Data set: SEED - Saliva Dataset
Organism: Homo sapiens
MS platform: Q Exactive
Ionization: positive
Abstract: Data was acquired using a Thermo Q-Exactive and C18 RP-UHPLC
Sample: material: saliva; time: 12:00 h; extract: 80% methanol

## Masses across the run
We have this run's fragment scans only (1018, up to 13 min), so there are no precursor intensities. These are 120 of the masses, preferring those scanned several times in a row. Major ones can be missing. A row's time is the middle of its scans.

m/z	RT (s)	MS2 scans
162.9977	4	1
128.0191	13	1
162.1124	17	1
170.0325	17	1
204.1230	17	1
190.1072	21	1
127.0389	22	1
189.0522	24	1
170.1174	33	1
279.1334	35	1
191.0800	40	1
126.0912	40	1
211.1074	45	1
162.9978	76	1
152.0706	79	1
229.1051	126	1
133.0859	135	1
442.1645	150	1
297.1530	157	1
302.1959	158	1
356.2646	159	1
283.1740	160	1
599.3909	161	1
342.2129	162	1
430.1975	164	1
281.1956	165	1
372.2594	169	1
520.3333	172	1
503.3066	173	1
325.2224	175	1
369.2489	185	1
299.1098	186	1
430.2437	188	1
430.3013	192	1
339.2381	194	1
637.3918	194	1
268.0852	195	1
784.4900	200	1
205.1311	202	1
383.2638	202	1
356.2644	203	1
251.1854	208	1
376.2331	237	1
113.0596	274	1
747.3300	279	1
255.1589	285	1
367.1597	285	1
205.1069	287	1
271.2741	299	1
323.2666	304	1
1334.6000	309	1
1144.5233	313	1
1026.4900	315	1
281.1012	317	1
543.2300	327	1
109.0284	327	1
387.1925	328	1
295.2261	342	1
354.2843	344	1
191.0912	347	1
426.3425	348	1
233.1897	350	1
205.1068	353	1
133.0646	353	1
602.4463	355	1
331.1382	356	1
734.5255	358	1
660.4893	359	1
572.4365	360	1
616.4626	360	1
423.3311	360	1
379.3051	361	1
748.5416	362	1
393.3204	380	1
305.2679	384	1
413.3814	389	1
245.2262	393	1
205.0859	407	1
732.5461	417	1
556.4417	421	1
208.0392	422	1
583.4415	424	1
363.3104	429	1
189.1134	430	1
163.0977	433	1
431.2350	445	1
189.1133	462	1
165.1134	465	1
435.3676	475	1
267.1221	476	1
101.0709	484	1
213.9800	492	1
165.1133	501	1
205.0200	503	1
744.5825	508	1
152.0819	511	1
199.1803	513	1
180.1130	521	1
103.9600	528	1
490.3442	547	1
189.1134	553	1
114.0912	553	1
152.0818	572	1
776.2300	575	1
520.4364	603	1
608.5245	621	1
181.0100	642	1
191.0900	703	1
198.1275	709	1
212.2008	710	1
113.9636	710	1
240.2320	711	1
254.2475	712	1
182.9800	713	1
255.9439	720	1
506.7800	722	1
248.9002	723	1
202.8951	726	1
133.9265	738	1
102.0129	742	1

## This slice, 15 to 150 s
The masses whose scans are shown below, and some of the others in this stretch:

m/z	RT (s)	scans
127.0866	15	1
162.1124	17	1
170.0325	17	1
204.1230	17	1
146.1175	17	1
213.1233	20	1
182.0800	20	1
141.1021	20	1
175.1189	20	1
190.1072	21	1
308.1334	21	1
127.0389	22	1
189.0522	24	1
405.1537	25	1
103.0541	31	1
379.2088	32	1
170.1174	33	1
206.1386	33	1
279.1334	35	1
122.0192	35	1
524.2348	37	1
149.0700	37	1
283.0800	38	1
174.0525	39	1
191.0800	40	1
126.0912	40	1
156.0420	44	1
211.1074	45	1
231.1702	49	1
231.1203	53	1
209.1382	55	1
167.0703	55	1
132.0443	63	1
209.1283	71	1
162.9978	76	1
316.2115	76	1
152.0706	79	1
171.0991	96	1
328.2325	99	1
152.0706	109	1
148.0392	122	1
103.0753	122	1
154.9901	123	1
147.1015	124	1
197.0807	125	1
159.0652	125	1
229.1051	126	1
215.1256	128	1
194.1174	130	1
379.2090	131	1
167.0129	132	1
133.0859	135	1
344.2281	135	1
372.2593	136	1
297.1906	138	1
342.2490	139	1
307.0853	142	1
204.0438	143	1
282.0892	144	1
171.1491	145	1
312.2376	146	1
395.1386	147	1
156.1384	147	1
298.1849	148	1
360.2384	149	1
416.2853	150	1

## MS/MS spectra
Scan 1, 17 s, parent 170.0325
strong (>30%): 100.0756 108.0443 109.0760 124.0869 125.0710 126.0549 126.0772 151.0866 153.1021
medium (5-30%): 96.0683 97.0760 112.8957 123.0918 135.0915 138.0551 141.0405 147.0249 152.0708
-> Ion formula C4H9KN3O2+; adduct and structure open. This ion alone may not settle the call.

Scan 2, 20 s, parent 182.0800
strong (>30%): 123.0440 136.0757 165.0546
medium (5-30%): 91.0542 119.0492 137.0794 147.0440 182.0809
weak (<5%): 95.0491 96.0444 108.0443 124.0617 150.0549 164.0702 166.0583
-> Putatively Tyrosine (C9H11NO3, [M+H]+): NC(Cc1ccc(O)cc1)C(=O)O.
Fragment ions: 182.0809: C9H12NO3+ precursor; 165.0546: C9H9O3+; 147.0440: C9H7O2+; 136.0757: C8H10NO+; 123.0440: C7H7O2+; 119.0492: C8H7O+; 95.0491: C6H7O+; 91.0542: C7H7+

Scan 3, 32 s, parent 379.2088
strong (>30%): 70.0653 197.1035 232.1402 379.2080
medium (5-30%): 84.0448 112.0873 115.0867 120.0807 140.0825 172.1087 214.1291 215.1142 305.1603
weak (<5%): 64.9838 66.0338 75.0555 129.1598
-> [M+H]+ of C17H26N6O4; a weak lead is Gly-Arg-Phe, NCC(=O)NC(CCCN=C(N)N)C(=O)NC(Cc1ccccc1)C(=O)O or something close to it. Confidence 0.64. Class: Polypeptides.
Fragment ions: 379.2080: C17H27N6O4+ precursor; 305.1603: C15H21N4O3+; 232.1402: C8H18N5O3+; 215.1142: C8H15N4O3+; 214.1291: C8H16N5O2+; 197.1035: C8H13N4O2+; 172.1087: C7H14N3O2+; 140.0825: C6H10N3O+; 120.0807: C8H10N+; 115.0867: C5H11N2O+; 112.0873: C5H10N3+; 84.0448: C4H6NO+; 75.0555: C2H7N2O+; 70.0653: C4H8N+; 66.0338: C4H4N+

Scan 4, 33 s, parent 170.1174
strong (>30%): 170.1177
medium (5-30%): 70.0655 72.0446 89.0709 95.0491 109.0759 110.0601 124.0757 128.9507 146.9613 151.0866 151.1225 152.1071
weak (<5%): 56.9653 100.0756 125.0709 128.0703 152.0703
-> Ion formula C9H16NO2+; adduct and structure open. Possibly formed in the source.

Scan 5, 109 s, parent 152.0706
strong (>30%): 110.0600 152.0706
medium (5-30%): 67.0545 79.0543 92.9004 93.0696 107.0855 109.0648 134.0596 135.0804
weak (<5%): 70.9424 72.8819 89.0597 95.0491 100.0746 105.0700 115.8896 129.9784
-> Ion C8H10NO2+, likely [M+H]+ of C8H9NO2; structure open. Confidence 0.80.
Fragment ions: 152.0706: C8H10NO2+ precursor; 134.0596: C8H8NO+; 110.0600: C6H8NO+; 109.0648: C7H9O+; 95.0491: C6H7O+; 93.0696: C7H9+; 79.0543: C6H7+; 67.0545: C5H7+
Chance of each structure for C8H9NO2 [M+H]+: Acetaminophen, CC(=O)Nc1ccc(O)cc1: 24%; 3-Acetamidophenol, CC(=O)Nc1cccc(O)c1: 13%; N-(6-oxocyclohexa-1,4-dien-1-yl)acetamide, CC(=O)NC1=CCC=CC1=O: 3%; not listed: 60%

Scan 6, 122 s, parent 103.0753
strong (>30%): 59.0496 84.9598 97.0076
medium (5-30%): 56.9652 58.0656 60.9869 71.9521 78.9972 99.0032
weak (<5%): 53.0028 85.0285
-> Ion formula C5H11O2+; adduct and structure open. Some main peaks are unassigned, so the spectrum may be mixed.

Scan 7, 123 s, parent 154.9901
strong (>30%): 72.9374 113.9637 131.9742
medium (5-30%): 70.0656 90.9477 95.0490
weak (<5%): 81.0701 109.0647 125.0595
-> Reads as inorganic or metal-containing ion. Confidence 0.80.

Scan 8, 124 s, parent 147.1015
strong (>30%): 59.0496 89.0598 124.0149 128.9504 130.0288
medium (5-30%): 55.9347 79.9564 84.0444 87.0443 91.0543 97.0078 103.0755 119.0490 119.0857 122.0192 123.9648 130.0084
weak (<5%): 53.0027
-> Ion C7H15O3+, likely [M+H]+ of C7H14O3; structure open.

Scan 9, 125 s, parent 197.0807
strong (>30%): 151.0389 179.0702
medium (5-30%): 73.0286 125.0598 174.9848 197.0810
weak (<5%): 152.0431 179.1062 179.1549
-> Tentatively beta-Hydroxypropiovanillone, COc1cc(C(=O)CCO)ccc1O (C10H12O4, [M+H]+). Confidence 0.56. Class: Organooxygen compounds.
Fragment ions: 197.0810: C10H13O4+ precursor; 179.0702: C10H11O3+; 151.0389: C8H7O3+; 125.0598: C7H9O2+; 73.0286: C3H5O2+
Chance of each structure for C10H12O4 [M+H]+: beta-Hydroxypropiovanillone, COc1cc(C(=O)CCO)ccc1O: 56%; 3-hydroxy-1-(3-hydroxy-4-methoxyphenyl)propan-1-one, COc1ccc(C(=O)CCO)cc1O: 3%; not listed: 41%

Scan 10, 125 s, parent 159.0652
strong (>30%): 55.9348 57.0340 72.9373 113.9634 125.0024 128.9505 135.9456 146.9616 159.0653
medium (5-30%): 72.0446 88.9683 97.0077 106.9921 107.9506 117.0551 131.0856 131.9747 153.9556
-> Best ion formula, uncertain: C7H11O4+. This scan alone may not settle the call. Some main peaks are unassigned, so the spectrum may be mixed.

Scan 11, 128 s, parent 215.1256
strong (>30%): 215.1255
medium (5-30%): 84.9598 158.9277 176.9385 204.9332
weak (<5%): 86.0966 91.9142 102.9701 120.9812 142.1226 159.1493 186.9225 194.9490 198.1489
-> Reads as inorganic or metal-containing ion. Confidence 0.80.

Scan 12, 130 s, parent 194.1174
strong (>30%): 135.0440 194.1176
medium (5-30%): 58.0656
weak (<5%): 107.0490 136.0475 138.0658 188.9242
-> Tentatively (4-carboxyphenyl)methyl-trimethylazanium, C[N+](C)(C)Cc1ccc(C(=O)O)cc1 (C11H16NO2, [M]+). Confidence 0.57.
Fragment ions: 194.1176: C11H16NO2+ precursor; 135.0440: C8H7O2+; 107.0490: C7H7O+; 58.0656: C3H8N+
Chance of each structure for C11H16NO2 [M]+: (4-carboxyphenyl)methyl-trimethylazanium, C[N+](C)(C)Cc1ccc(C(=O)O)cc1: 57%; (3-carboxyphenyl)methyl-trimethylazanium, C[N+](C)(C)Cc1cccc(C(=O)O)c1: 6%; not listed: 37%

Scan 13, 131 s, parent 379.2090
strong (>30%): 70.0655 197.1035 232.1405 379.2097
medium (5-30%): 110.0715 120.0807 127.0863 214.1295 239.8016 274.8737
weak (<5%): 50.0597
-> [M+H]+ of C17H26N6O4; a weak lead is Gly-Arg-Phe, NCC(=O)NC(CCCN=C(N)N)C(=O)NC(Cc1ccccc1)C(=O)O or something close to it. Confidence 0.52.
Fragment ions: 379.2097: C17H27N6O4+ precursor; 232.1405: C8H18N5O3+; 214.1295: C8H16N5O2+; 197.1035: C8H13N4O2+; 127.0863: C6H11N2O+; 120.0807: C8H10N+; 110.0715: C5H8N3+; 70.0655: C4H8N+
Chance of each structure for C17H26N6O4 [M+H]+: Gly-Arg-Phe, NCC(=O)NC(CCCN=C(N)N)C(=O)NC(Cc1ccccc1)C(=O)O: 13%; Arg-Gly-Phe, NC(N)=NCCCC(N)C(=O)NCC(=O)NC(Cc1ccccc1)C(=O)O: 8%; not listed: 79%

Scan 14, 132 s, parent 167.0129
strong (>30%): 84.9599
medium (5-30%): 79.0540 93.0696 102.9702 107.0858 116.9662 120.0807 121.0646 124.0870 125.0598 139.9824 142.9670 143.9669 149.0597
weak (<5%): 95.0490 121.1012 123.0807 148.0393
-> Probably not a sample metabolite as such: calcium adduct ion, CaC5H7N2O2+. This scan alone may not settle the call. Confidence 0.84.

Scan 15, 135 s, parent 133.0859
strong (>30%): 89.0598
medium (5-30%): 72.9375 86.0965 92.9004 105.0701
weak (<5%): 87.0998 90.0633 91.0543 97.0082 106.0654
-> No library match. Formula: undetermined. Small ions: 89.0598 C4H9O2+.

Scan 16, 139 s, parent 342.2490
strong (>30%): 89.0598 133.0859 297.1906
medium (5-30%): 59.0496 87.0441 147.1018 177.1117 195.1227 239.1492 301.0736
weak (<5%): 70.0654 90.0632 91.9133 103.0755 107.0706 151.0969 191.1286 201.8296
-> Ion C15H36NO7+, likely [M+NH4]+ of C15H32O7; structure open. Confidence 0.80.
Fragment ions: 297.1906: C13H29O7+; 239.1492: C10H23O6+; 195.1227: C8H19O5+; 177.1117: C8H17O4+; 147.1018: C7H15O3+; 133.0859: C6H13O3+; 89.0598: C4H9O2+; 87.0441: C4H7O2+; 59.0496: C3H7O+

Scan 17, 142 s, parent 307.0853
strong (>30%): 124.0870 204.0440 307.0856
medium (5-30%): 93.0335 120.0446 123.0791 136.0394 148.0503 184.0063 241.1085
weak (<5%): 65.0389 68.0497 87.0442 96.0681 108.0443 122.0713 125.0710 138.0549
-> [M+H]+ of C13H14N4O3S, probably Cc1cc(C)nc(NS(=O)(=O)c2ccc(NC=O)cc2)n1. Confidence 0.73.
Fragment ions: 307.0856: C13H15N4O3S+ precursor; 241.1085: C13H13N4O+; 204.0440: C6H10N3O3S+; 184.0063: C7H6NO3S+ (piece *S(=O)(=O)c1ccc(NC=O)cc1); 148.0503: C7H6N3O+; 138.0549: C7H8NO2+; 136.0394: C7H6NO2+; 124.0870: C6H10N3+ (piece *Nc1nc(C)cc(C)n1); 123.0791: C6H9N3+•; 122.0713: C6H8N3+ (piece *Nc1nc(C)cc(C)n1); 120.0446: C7H6NO+ (piece *c1ccc(NC=O)cc1); 108.0443: C6H6NO+; 93.0335: C6H5O+; 87.0442: C4H7O2+; 68.0497: C4H6N+; 65.0389: C5H5+
Chance of each structure for C13H14N4O3S [M+H]+: Cc1cc(C)nc(NS(=O)(=O)c2ccc(NC=O)cc2)n1: 73%; not listed: 27%

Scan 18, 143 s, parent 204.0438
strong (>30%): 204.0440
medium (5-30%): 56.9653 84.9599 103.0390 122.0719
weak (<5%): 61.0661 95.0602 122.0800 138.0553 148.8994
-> Ion formula C6H10N3O3S+; adduct and structure open. This ion alone may not settle the call.

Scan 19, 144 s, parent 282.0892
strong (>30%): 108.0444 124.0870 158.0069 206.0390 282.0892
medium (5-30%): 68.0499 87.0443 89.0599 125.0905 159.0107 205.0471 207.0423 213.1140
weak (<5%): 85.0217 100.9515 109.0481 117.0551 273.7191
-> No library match. Formula: undetermined. Small ions: 124.0870 C6H10N3+, 108.0444 C6H6NO+, 89.0599 C4H9O2+, 87.0443 C4H7O2+, 68.0499 C4H6N+.

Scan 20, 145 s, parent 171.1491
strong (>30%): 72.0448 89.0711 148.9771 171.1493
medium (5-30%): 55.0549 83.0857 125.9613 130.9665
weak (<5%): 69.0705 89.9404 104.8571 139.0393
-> Ion C9H19N2O+, likely [M+H]+ of C9H18N2O; structure open. Confidence 0.88.
Fragment ions: 171.1493: C9H19N2O+ precursor; 89.0711: C3H9N2O+; 83.0857: C6H11+; 72.0448: C3H6NO+; 69.0705: C5H9+; 55.0549: C4H7+
Chance of each structure for C9H18N2O [M+H]+: 3-Cyclohexyl-1,1-dimethylurea, CN(C)C(=O)NC1CCCCC1: 49%; not listed: 51%

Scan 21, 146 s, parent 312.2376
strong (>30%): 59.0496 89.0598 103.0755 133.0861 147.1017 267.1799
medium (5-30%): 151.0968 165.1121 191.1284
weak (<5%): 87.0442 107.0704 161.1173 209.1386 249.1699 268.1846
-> Ion C14H34NO6+, likely [M+NH4]+ of C14H30O6; structure open. This scan alone may not settle the call. Confidence 0.77.
Fragment ions: 267.1799: C12H27O6+; 209.1386: C9H21O5+; 165.1121: C7H17O4+; 151.0968: C6H15O4+; 147.1017: C7H15O3+; 133.0861: C6H13O3+; 103.0755: C5H11O2+; 89.0598: C4H9O2+; 87.0442: C4H7O2+; 59.0496: C3H7O+

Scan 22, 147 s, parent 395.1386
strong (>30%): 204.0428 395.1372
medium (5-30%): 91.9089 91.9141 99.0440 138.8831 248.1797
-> Ion formula C17H23N4O5S+; adduct and structure open. This scan alone may not settle the call.

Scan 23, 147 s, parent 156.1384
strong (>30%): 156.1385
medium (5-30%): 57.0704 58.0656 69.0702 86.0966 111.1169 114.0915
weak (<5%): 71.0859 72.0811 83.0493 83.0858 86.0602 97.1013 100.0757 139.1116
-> Likely the lipid FA 9:1 amide (C9H17NO, [M+H]+). Confidence 0.78.
Fragment ions: 156.1385: C9H18NO+ precursor; 139.1116: C9H15O+; 114.0915: C6H12NO+; 111.1169: C8H15+; 100.0757: C5H10NO+; 97.1013: C7H13+; 86.0966: C5H12N+; 86.0602: C4H8NO+; 83.0858: C6H11+; 83.0493: C5H7O+; 72.0811: C4H10N+; 71.0859: C5H11+; 69.0702: C5H9+; 58.0656: C3H8N+; 57.0704: C4H9+

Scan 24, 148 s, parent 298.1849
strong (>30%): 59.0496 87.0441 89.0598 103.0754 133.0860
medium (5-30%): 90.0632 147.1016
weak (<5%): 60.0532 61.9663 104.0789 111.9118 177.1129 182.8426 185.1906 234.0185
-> Best ion formula, uncertain: C12H28NO7+. Confidence 0.57.
Fragment ions: 147.1016: C7H15O3+; 133.0860: C6H13O3+; 103.0754: C5H11O2+; 89.0598: C4H9O2+; 87.0441: C4H7O2+; 59.0496: C3H7O+
Chance of each structure for C12H24O7 [M+NH4]+: O=CCOCCOCCOCCOCCOCCO: 10%; COCCOCCOCCOCCOCC(=O)OC: 4%; not listed: 86%

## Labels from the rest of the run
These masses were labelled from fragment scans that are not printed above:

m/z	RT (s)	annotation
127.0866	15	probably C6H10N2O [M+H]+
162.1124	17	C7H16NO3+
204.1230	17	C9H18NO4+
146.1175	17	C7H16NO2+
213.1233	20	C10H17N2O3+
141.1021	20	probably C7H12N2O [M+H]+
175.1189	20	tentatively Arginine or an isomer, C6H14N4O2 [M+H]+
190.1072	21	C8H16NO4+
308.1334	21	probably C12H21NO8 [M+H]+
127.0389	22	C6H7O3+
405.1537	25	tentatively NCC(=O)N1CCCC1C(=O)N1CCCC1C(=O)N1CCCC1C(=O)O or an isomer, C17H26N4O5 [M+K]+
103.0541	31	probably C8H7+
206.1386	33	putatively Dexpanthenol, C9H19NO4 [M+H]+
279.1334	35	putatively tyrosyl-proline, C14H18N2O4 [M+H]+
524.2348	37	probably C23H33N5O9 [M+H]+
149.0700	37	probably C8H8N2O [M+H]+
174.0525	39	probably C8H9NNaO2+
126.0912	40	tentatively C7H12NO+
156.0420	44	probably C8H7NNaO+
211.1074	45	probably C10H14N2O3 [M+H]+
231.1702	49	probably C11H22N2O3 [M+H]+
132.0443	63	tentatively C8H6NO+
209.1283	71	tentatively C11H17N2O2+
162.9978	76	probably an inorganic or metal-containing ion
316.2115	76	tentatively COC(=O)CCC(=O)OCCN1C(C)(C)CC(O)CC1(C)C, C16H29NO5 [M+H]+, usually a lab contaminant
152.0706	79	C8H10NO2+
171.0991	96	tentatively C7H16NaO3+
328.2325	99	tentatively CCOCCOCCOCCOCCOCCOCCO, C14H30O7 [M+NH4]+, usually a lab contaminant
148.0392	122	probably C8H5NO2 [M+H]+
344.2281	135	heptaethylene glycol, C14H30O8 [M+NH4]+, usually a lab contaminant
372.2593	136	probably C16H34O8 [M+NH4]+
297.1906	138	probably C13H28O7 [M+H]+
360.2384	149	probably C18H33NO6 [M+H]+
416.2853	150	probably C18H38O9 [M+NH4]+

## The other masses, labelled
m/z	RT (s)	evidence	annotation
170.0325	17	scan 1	probably C4H9KN3O2+
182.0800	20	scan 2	putatively Tyrosine, C9H11NO3 [M+H]+
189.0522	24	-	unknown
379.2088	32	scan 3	tentatively Gly-Arg-Phe or an isomer, C17H26N6O4 [M+H]+
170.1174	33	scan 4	probably C9H16NO2+
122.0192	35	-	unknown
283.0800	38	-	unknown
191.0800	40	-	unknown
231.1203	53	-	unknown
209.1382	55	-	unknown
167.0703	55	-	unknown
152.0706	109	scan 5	probably C8H9NO2 [M+H]+
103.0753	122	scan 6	probably C5H11O2+ (the spectrum may be mixed)
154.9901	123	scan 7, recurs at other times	probably an inorganic or metal-containing ion (perhaps background, or a peak's tail)
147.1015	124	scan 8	probably C7H14O3 [M+H]+
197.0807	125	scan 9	tentatively beta-Hydroxypropiovanillone, C10H12O4 [M+H]+
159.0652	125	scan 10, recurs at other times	tentatively C7H11O4+ (the spectrum may be mixed) (perhaps background, or a peak's tail)
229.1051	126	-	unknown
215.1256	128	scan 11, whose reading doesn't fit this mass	unknown
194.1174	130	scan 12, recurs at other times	tentatively (4-carboxyphenyl)methyl-trimethylazanium, C11H16NO2 [M]+, usually a lab contaminant (perhaps background, or a peak's tail)
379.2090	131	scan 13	tentatively Gly-Arg-Phe or an isomer, C17H26N6O4 [M+H]+
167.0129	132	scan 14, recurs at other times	probably a calcium adduct ion (perhaps background, or a peak's tail)
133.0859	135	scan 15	unknown
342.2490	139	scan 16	probably C15H32O7 [M+NH4]+
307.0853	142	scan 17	likely Cc1cc(C)nc(NS(=O)(=O)c2ccc(NC=O)cc2)n1, C13H14N4O3S [M+H]+
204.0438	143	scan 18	probably C6H10N3O3S+
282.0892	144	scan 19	unknown
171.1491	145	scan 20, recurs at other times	probably C9H18N2O [M+H]+ (perhaps background, or a peak's tail)
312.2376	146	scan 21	probably C14H30O6 [M+NH4]+
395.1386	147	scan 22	probably C17H23N4O5S+
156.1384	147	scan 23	likely FA 9:1 amide, C9H17NO [M+H]+
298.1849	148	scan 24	tentatively C12H28NO7+